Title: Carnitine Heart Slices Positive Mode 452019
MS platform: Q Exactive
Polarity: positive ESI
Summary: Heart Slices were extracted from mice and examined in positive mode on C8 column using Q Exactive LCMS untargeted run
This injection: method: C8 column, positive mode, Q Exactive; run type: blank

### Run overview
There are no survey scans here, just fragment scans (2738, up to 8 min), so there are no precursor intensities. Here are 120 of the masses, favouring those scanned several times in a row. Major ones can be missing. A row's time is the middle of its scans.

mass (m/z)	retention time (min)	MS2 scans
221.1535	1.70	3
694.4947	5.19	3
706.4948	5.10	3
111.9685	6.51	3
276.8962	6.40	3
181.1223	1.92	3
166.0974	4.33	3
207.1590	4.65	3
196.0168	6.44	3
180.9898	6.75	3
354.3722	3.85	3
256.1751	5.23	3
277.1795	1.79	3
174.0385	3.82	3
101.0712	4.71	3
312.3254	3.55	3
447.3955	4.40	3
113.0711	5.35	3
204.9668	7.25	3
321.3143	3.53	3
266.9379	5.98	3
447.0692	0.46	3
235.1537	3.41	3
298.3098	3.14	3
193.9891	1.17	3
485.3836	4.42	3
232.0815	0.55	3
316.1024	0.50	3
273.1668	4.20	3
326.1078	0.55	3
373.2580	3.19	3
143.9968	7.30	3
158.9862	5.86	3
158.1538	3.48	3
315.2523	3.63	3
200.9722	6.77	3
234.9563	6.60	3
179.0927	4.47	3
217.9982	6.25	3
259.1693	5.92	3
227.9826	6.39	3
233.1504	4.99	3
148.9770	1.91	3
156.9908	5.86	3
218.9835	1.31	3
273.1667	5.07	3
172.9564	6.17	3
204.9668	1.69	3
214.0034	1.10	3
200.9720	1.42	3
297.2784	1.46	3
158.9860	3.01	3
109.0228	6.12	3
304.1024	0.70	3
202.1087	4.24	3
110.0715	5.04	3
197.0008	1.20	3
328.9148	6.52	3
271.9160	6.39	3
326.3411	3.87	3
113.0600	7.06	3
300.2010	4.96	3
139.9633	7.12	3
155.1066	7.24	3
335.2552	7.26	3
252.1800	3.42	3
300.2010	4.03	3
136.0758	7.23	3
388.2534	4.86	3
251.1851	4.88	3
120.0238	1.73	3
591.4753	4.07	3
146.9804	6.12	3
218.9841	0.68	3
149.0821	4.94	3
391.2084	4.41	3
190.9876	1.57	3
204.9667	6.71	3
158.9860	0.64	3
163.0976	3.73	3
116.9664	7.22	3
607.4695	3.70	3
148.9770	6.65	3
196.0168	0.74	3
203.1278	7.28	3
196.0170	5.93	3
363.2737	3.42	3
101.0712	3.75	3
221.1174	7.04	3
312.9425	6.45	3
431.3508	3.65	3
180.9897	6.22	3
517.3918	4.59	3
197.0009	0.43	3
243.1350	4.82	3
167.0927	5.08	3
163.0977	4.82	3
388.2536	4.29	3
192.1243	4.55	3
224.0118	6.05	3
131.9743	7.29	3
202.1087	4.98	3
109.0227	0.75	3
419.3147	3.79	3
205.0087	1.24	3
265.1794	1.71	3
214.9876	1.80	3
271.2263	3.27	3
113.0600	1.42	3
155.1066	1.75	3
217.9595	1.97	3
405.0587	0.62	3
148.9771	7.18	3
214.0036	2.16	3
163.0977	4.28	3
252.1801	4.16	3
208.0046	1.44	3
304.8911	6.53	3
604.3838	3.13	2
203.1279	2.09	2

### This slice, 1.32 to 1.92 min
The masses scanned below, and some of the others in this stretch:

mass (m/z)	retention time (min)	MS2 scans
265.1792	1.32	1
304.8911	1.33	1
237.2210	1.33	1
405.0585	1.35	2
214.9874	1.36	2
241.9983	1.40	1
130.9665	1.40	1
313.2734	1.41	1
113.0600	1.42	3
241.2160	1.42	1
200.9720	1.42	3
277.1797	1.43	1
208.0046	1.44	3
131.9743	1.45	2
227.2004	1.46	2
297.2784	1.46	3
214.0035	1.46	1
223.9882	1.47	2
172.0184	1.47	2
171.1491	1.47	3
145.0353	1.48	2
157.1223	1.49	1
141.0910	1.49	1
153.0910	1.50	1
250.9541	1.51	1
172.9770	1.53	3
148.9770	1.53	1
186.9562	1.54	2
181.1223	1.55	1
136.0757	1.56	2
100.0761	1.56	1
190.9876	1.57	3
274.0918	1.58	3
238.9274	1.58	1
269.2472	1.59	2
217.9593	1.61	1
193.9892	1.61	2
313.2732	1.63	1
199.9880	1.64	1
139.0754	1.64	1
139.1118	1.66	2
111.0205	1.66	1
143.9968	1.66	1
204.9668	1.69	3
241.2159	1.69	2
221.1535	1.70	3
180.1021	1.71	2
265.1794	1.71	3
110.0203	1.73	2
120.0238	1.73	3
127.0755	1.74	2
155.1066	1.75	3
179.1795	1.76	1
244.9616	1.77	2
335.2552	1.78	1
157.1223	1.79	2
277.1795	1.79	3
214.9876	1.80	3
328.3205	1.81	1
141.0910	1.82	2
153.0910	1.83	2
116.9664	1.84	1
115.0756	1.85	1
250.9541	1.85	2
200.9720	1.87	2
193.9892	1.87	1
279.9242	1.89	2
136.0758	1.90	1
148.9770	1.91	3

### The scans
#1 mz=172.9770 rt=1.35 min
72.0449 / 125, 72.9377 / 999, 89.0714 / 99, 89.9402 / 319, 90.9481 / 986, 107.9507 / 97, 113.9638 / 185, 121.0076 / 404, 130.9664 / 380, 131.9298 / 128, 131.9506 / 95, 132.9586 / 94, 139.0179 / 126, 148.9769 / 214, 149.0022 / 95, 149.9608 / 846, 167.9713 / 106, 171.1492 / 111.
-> Reads as inorganic or metal-containing ion.

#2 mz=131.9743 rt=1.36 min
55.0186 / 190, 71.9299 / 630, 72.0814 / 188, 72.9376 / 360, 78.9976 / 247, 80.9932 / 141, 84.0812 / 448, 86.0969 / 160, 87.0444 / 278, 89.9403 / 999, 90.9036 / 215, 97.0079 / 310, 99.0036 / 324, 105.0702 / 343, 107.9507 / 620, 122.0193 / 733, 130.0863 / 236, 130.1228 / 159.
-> Not annotated.

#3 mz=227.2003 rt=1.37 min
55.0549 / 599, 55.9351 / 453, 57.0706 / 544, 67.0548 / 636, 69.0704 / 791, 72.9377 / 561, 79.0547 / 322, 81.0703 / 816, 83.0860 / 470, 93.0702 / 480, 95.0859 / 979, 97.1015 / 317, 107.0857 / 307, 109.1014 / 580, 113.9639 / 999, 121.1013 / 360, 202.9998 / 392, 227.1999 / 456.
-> Ion C14H27O2+, likely [M+H]+ of C14H26O2; structure open.
Peak assignments:
- 55.0549 = C4H7+
- 57.0706 = C4H9+
- 67.0548 = C5H7+
- 69.0704 = C5H9+
- 79.0547 = C6H7+
- 81.0703 = C6H9+
- 83.0860 = C6H11+
- 93.0702 = C7H9+
- 95.0859 = C7H11+
- 97.1015 = C7H13+
- 107.0857 = C8H11+
- 109.1014 = C8H13+
- 121.1013 = C9H13+
- 227.1999 = C14H27O2+ (precursor)

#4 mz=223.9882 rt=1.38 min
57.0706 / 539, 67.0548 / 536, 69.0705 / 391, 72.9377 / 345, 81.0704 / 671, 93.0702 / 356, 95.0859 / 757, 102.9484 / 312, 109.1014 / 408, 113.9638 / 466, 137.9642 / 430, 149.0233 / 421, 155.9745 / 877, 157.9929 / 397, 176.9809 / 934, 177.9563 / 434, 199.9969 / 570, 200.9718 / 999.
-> Reads as inorganic or metal-containing ion. A better scan would help confirm this.

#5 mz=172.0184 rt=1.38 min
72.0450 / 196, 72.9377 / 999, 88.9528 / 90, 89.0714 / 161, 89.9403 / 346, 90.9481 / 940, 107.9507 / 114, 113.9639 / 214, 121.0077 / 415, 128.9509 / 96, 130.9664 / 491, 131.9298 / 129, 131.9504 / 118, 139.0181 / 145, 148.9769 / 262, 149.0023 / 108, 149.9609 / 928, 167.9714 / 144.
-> Reads as inorganic or metal-containing ion.

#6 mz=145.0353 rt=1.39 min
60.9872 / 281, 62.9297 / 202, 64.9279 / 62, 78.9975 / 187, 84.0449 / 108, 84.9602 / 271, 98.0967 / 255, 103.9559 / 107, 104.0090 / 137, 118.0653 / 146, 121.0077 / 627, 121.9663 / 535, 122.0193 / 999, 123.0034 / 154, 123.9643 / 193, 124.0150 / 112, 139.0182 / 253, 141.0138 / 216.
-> Unknown.

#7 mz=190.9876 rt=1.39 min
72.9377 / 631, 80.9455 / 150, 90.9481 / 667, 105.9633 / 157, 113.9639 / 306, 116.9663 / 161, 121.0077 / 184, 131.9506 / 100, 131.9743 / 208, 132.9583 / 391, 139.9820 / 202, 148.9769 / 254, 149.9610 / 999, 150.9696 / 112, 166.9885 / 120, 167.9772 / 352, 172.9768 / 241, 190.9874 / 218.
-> Reads as inorganic or metal-containing ion.

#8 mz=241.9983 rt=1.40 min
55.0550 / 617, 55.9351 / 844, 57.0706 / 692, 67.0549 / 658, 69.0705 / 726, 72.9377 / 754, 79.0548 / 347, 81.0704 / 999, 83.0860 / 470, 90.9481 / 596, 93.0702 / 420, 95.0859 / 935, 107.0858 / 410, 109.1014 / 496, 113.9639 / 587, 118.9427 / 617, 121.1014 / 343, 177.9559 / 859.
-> Reads as inorganic or metal-containing ion.

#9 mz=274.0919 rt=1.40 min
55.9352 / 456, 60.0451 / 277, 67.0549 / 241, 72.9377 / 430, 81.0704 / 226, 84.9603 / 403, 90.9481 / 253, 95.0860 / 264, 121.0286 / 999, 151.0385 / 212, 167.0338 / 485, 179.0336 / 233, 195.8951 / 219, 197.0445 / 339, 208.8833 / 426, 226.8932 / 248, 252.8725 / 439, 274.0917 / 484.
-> [M+H-H2O]+ of C11H17NO8; a weak lead is 5-N-Acetyl-2-deoxy-2,3-didehydro-neuraminic acid, CC(=O)NC1C(O)C=C(C(=O)O)OC1C(O)C(O)CO or something close to it.
Chance of each structure:
- 29% 5-N-Acetyl-2-deoxy-2,3-didehydro-neuraminic acid, CC(=O)NC1C(O)C=C(C(=O)O)OC1C(O)C(O)CO as [M+H-H2O]+
- 5% CC1=NC2C(C=C(C(=O)O)OC2C(O)C(O)CO)O1 as [M+H]+
- 5% CC(=O)NC1C2CC(O)(OC1C(O)C(O)CO)C(=O)O2 as [M+H-H2O]+
- 61% none of these
Peak assignments:
- 60.0451 = C2H6NO+
- 67.0549 = C5H7+
- 81.0704 = C6H9+
- 95.0860 = C7H11+
- 121.0286 = C7H5O2+
- 151.0385 = C8H7O3+
- 167.0338 = C8H7O4+
- 179.0336 = C9H7O4+
- 197.0445 = C9H9O5+ (C2H7NO2 lost)
- 274.0917 = C11H16NO7+ (precursor)

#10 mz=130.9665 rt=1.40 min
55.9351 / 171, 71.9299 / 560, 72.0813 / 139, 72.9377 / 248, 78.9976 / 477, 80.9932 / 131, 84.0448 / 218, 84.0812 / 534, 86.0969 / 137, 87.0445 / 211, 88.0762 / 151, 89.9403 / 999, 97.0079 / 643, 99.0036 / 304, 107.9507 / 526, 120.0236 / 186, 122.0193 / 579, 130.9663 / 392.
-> Precursor loses C2H5NO2 to 55.9351.

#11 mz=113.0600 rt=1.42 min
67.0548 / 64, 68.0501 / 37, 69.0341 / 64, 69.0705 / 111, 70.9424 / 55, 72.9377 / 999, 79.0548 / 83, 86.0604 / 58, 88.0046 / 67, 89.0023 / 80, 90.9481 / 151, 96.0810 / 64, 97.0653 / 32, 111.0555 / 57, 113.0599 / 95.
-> Composition C6H9O2+; not identified further. May be an in-source fragment. Much of the strong signal is not assigned to this ion.

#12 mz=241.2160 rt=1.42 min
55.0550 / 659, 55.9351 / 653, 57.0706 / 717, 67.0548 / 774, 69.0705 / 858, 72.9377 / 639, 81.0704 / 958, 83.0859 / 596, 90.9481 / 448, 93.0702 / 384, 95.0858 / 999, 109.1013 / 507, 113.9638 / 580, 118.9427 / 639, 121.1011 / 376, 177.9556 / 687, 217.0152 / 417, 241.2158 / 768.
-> Low-mass fragments fit 109.1013 C8H13+, 95.0858 C7H11+, 83.0859 C6H11+, 81.0704 C6H9+, 69.0705 C5H9+, 67.0548 C5H7+, 57.0706 C4H9+, 55.0550 C4H7+.

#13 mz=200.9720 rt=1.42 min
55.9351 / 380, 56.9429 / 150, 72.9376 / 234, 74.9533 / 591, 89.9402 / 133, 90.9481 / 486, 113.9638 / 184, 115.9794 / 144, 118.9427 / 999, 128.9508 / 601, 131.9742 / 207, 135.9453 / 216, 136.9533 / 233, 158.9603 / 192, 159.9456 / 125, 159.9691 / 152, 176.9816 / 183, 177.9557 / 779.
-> Reads as inorganic or metal-containing ion.

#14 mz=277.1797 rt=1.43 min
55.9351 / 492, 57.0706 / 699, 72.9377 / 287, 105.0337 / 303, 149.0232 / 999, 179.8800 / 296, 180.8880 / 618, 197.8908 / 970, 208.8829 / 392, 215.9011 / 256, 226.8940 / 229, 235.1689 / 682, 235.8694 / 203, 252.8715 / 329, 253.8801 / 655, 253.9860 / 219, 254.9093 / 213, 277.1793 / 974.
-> Best ion formula, uncertain: C17H25O3+. Much of the strong signal is not assigned to this ion.

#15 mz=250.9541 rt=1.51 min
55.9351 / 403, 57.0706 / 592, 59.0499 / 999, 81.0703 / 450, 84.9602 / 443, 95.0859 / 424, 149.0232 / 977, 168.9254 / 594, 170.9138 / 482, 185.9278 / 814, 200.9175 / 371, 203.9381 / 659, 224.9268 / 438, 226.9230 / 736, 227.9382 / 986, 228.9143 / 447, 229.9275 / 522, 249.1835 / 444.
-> Unknown.

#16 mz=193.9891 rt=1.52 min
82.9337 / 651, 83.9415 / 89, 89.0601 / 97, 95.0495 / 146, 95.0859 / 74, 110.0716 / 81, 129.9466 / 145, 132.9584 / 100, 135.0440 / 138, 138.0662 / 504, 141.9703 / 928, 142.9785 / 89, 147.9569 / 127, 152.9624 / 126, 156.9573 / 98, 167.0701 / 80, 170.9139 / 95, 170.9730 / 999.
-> No annotation.

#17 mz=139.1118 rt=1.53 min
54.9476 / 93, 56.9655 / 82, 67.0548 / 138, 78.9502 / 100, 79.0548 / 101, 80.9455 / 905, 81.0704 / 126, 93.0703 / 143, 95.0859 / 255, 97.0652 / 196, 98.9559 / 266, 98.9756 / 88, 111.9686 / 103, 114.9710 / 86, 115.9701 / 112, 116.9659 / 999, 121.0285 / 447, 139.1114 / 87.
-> Ion C9H15O+, likely [M+H]+ of C9H14O; structure open. Much of the strong signal is not assigned to this ion.

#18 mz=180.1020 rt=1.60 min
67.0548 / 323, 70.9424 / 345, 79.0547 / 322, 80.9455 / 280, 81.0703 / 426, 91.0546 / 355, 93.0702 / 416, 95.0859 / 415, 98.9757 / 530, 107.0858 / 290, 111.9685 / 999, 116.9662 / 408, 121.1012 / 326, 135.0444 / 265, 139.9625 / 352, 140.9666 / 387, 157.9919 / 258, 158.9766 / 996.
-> Best ion formula, uncertain: C10H14NO2+. Much of the strong signal is not assigned to this ion.

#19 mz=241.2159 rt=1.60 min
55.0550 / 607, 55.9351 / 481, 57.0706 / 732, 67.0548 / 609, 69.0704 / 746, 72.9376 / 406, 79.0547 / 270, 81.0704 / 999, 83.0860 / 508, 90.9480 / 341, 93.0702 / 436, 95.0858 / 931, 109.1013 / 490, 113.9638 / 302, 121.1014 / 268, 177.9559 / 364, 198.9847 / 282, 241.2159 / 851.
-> Composition C15H29O2+; not identified further.
Peak assignments:
- 55.0550 = C4H7+
- 57.0706 = C4H9+
- 67.0548 = C5H7+
- 69.0704 = C5H9+
- 79.0547 = C6H7+
- 81.0704 = C6H9+
- 83.0860 = C6H11+
- 93.0702 = C7H9+
- 95.0858 = C7H11+
- 109.1013 = C8H13+
- 121.1014 = C9H13+
- 241.2159 = C15H29O2+ (precursor)

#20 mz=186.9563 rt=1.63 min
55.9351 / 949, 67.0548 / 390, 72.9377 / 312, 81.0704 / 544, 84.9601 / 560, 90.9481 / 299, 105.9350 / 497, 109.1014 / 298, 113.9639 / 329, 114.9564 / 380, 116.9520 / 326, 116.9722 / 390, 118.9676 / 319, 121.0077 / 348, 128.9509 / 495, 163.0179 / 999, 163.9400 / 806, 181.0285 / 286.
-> Reads as inorganic or metal-containing ion.

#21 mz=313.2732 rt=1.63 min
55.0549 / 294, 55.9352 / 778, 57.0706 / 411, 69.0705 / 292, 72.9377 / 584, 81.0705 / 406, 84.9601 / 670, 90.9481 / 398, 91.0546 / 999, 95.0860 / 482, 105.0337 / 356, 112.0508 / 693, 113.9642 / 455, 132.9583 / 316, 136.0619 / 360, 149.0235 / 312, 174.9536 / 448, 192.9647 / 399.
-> Ion C19H37O3+, likely [M+H]+ of C19H36O3; structure open. Much of the strong signal is not assigned to this ion.

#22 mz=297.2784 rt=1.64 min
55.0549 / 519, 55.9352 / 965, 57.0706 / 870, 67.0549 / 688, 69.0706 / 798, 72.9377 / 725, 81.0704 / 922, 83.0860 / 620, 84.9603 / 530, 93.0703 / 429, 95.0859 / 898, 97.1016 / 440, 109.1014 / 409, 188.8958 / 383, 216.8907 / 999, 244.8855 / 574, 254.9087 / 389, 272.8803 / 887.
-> Composition C19H37O2+; not identified further. Likely class: Fatty Acyls.
Peak assignments:
- 55.0549 = C4H7+
- 57.0706 = C4H9+
- 67.0549 = C5H7+
- 69.0706 = C5H9+
- 81.0704 = C6H9+
- 83.0860 = C6H11+
- 93.0703 = C7H9+
- 95.0859 = C7H11+
- 97.1016 = C7H13+
- 109.1014 = C8H13+

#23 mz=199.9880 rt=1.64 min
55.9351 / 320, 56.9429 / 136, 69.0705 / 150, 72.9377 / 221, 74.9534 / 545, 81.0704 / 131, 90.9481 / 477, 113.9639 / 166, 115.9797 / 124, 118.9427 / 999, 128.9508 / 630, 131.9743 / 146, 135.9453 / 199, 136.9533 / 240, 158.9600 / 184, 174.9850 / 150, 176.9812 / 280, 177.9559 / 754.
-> Reads as inorganic or metal-containing ion.

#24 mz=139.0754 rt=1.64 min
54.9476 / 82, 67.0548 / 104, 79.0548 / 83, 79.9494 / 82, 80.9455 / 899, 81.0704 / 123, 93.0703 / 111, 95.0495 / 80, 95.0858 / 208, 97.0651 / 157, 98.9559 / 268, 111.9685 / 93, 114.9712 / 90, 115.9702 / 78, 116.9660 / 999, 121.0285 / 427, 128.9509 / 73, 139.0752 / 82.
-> Ion C8H11O2+, likely [M+H]+ of C8H10O2; structure open. Much of the strong signal is not assigned to this ion.

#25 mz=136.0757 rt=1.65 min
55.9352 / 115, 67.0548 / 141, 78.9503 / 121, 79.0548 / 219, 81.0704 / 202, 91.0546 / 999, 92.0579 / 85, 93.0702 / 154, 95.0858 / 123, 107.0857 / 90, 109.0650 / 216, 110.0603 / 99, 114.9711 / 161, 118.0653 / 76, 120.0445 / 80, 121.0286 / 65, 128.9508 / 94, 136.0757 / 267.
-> Composition C8H10NO+; not identified further. A better scan would help confirm this.
Peak assignments:
- 67.0548 = C5H7+ (C3H3NO lost)
- 79.0548 = C6H7+ (C2H3NO lost)
- 81.0704 = C6H9+ (C2HNO lost)
- 91.0546 = C7H7+ (CH3NO lost)
- 93.0702 = C7H9+ (HNCO lost)
- 109.0650 = C7H9O+ (HCN lost)
- 110.0603 = C6H8NO+ (C2H2 lost)
- 118.0653 = C8H8N+ (H2O lost)
- 120.0445 = C7H6NO+ (CH4 lost)
- 136.0757 = C8H10NO+ (precursor)

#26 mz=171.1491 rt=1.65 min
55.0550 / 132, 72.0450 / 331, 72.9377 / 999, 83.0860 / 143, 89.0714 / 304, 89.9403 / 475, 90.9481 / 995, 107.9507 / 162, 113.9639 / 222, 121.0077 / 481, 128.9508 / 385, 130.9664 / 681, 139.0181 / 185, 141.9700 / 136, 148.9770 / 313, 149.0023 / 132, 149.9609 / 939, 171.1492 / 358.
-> Best ion formula, uncertain: C9H19N2O+. A better scan would help confirm this. Much of the strong signal is not assigned to this ion.

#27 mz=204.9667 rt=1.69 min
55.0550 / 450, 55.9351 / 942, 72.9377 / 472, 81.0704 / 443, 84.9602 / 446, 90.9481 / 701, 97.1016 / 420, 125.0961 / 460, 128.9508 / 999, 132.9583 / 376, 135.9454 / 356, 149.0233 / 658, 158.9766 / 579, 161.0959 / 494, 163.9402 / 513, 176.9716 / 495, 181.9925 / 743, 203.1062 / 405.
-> Reads as iron adduct ion (FeC4H7NO5+). A better scan would help confirm this.

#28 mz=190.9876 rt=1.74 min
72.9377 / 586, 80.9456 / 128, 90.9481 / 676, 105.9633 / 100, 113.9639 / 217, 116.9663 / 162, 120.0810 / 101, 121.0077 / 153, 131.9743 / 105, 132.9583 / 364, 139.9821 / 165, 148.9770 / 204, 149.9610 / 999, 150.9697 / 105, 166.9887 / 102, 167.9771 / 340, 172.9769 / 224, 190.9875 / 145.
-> Reads as inorganic or metal-containing ion.

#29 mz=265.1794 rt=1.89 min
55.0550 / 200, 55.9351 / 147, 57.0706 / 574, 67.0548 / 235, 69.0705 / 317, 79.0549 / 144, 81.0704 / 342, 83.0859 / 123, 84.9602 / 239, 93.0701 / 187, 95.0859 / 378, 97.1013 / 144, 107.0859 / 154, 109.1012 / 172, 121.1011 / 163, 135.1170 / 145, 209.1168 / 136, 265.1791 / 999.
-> Best ion formula, uncertain: C16H25O3+.
Peak assignments:
- 55.0550 = C4H7+
- 57.0706 = C4H9+
- 67.0548 = C5H7+
- 69.0705 = C5H9+
- 79.0549 = C6H7+
- 81.0704 = C6H9+
- 83.0859 = C6H11+
- 93.0701 = C7H9+
- 95.0859 = C7H11+
- 97.1013 = C7H13+
- 107.0859 = C8H11+
- 109.1012 = C8H13+
- 121.1011 = C9H13+
- 135.1170 = C10H15+
- 209.1168 = C12H17O3+ (C4H8 lost)
- 265.1791 = C16H25O3+ (precursor)

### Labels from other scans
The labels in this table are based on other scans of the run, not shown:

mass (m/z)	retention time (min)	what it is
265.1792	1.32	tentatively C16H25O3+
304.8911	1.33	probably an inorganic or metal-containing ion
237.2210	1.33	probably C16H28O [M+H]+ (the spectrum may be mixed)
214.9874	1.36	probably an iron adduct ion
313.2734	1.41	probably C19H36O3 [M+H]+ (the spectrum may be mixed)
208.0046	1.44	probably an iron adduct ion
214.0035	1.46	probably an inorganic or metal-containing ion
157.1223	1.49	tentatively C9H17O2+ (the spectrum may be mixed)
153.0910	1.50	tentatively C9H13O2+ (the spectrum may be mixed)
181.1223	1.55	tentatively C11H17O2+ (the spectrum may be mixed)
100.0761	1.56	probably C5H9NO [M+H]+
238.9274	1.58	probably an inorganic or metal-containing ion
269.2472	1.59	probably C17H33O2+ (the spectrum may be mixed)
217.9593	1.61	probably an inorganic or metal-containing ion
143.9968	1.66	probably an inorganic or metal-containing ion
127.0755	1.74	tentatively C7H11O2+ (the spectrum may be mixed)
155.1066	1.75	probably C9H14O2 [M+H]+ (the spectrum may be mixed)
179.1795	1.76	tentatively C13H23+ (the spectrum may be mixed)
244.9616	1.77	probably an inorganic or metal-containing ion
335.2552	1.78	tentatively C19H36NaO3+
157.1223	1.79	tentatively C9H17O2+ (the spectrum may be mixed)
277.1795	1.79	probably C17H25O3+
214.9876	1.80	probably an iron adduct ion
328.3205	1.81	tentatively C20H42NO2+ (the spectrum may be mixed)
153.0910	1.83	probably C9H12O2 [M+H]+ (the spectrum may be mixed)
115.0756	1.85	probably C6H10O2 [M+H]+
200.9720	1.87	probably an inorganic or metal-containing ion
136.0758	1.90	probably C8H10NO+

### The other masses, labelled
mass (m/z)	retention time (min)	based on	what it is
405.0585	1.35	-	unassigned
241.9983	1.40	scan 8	probably an inorganic or metal-containing ion
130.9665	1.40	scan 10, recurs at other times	unassigned (perhaps background, or a peak's tail)
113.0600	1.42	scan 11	probably C6H9O2+ (the spectrum may be mixed)
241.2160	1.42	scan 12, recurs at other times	unassigned (perhaps background, or a peak's tail)
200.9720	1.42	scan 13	probably an inorganic or metal-containing ion
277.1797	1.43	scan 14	tentatively C17H25O3+ (the spectrum may be mixed)
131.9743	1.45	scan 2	unassigned
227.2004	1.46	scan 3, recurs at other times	probably C14H26O2 [M+H]+ (perhaps background, or a peak's tail)
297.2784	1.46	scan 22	C19H37O2+
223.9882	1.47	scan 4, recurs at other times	probably an inorganic or metal-containing ion (perhaps background, or a peak's tail)
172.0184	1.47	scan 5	probably an inorganic or metal-containing ion
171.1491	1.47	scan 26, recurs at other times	tentatively C9H19N2O+ (the spectrum may be mixed) (perhaps background, or a peak's tail)
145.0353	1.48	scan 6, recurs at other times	unassigned (perhaps background, or a peak's tail)
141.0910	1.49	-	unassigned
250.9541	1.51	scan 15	unassigned
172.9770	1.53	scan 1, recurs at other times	probably an inorganic or metal-containing ion (perhaps background, or a peak's tail)
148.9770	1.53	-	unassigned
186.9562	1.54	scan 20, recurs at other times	probably an inorganic or metal-containing ion (perhaps background, or a peak's tail)
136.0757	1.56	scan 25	probably C8H10NO+
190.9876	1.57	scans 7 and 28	probably an inorganic or metal-containing ion
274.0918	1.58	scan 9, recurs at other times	tentatively 5-N-Acetyl-2-deoxy-2,3-didehydro-neuraminic acid or an isomer, C11H17NO8 [M+H-H2O]+ (perhaps background, or a peak's tail)
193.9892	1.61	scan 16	unassigned
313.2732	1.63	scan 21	probably C19H36O3 [M+H]+ (the spectrum may be mixed)
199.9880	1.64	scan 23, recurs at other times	probably an inorganic or metal-containing ion (perhaps background, or a peak's tail)
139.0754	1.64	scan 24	probably C8H10O2 [M+H]+ (the spectrum may be mixed)
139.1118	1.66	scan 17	probably C9H14O [M+H]+ (the spectrum may be mixed)
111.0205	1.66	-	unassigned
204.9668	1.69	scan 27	probably an iron adduct ion
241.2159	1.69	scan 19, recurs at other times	C15H29O2+ (perhaps background, or a peak's tail)
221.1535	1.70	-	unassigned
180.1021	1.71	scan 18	tentatively C10H14NO2+ (the spectrum may be mixed)
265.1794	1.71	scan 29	tentatively C16H25O3+
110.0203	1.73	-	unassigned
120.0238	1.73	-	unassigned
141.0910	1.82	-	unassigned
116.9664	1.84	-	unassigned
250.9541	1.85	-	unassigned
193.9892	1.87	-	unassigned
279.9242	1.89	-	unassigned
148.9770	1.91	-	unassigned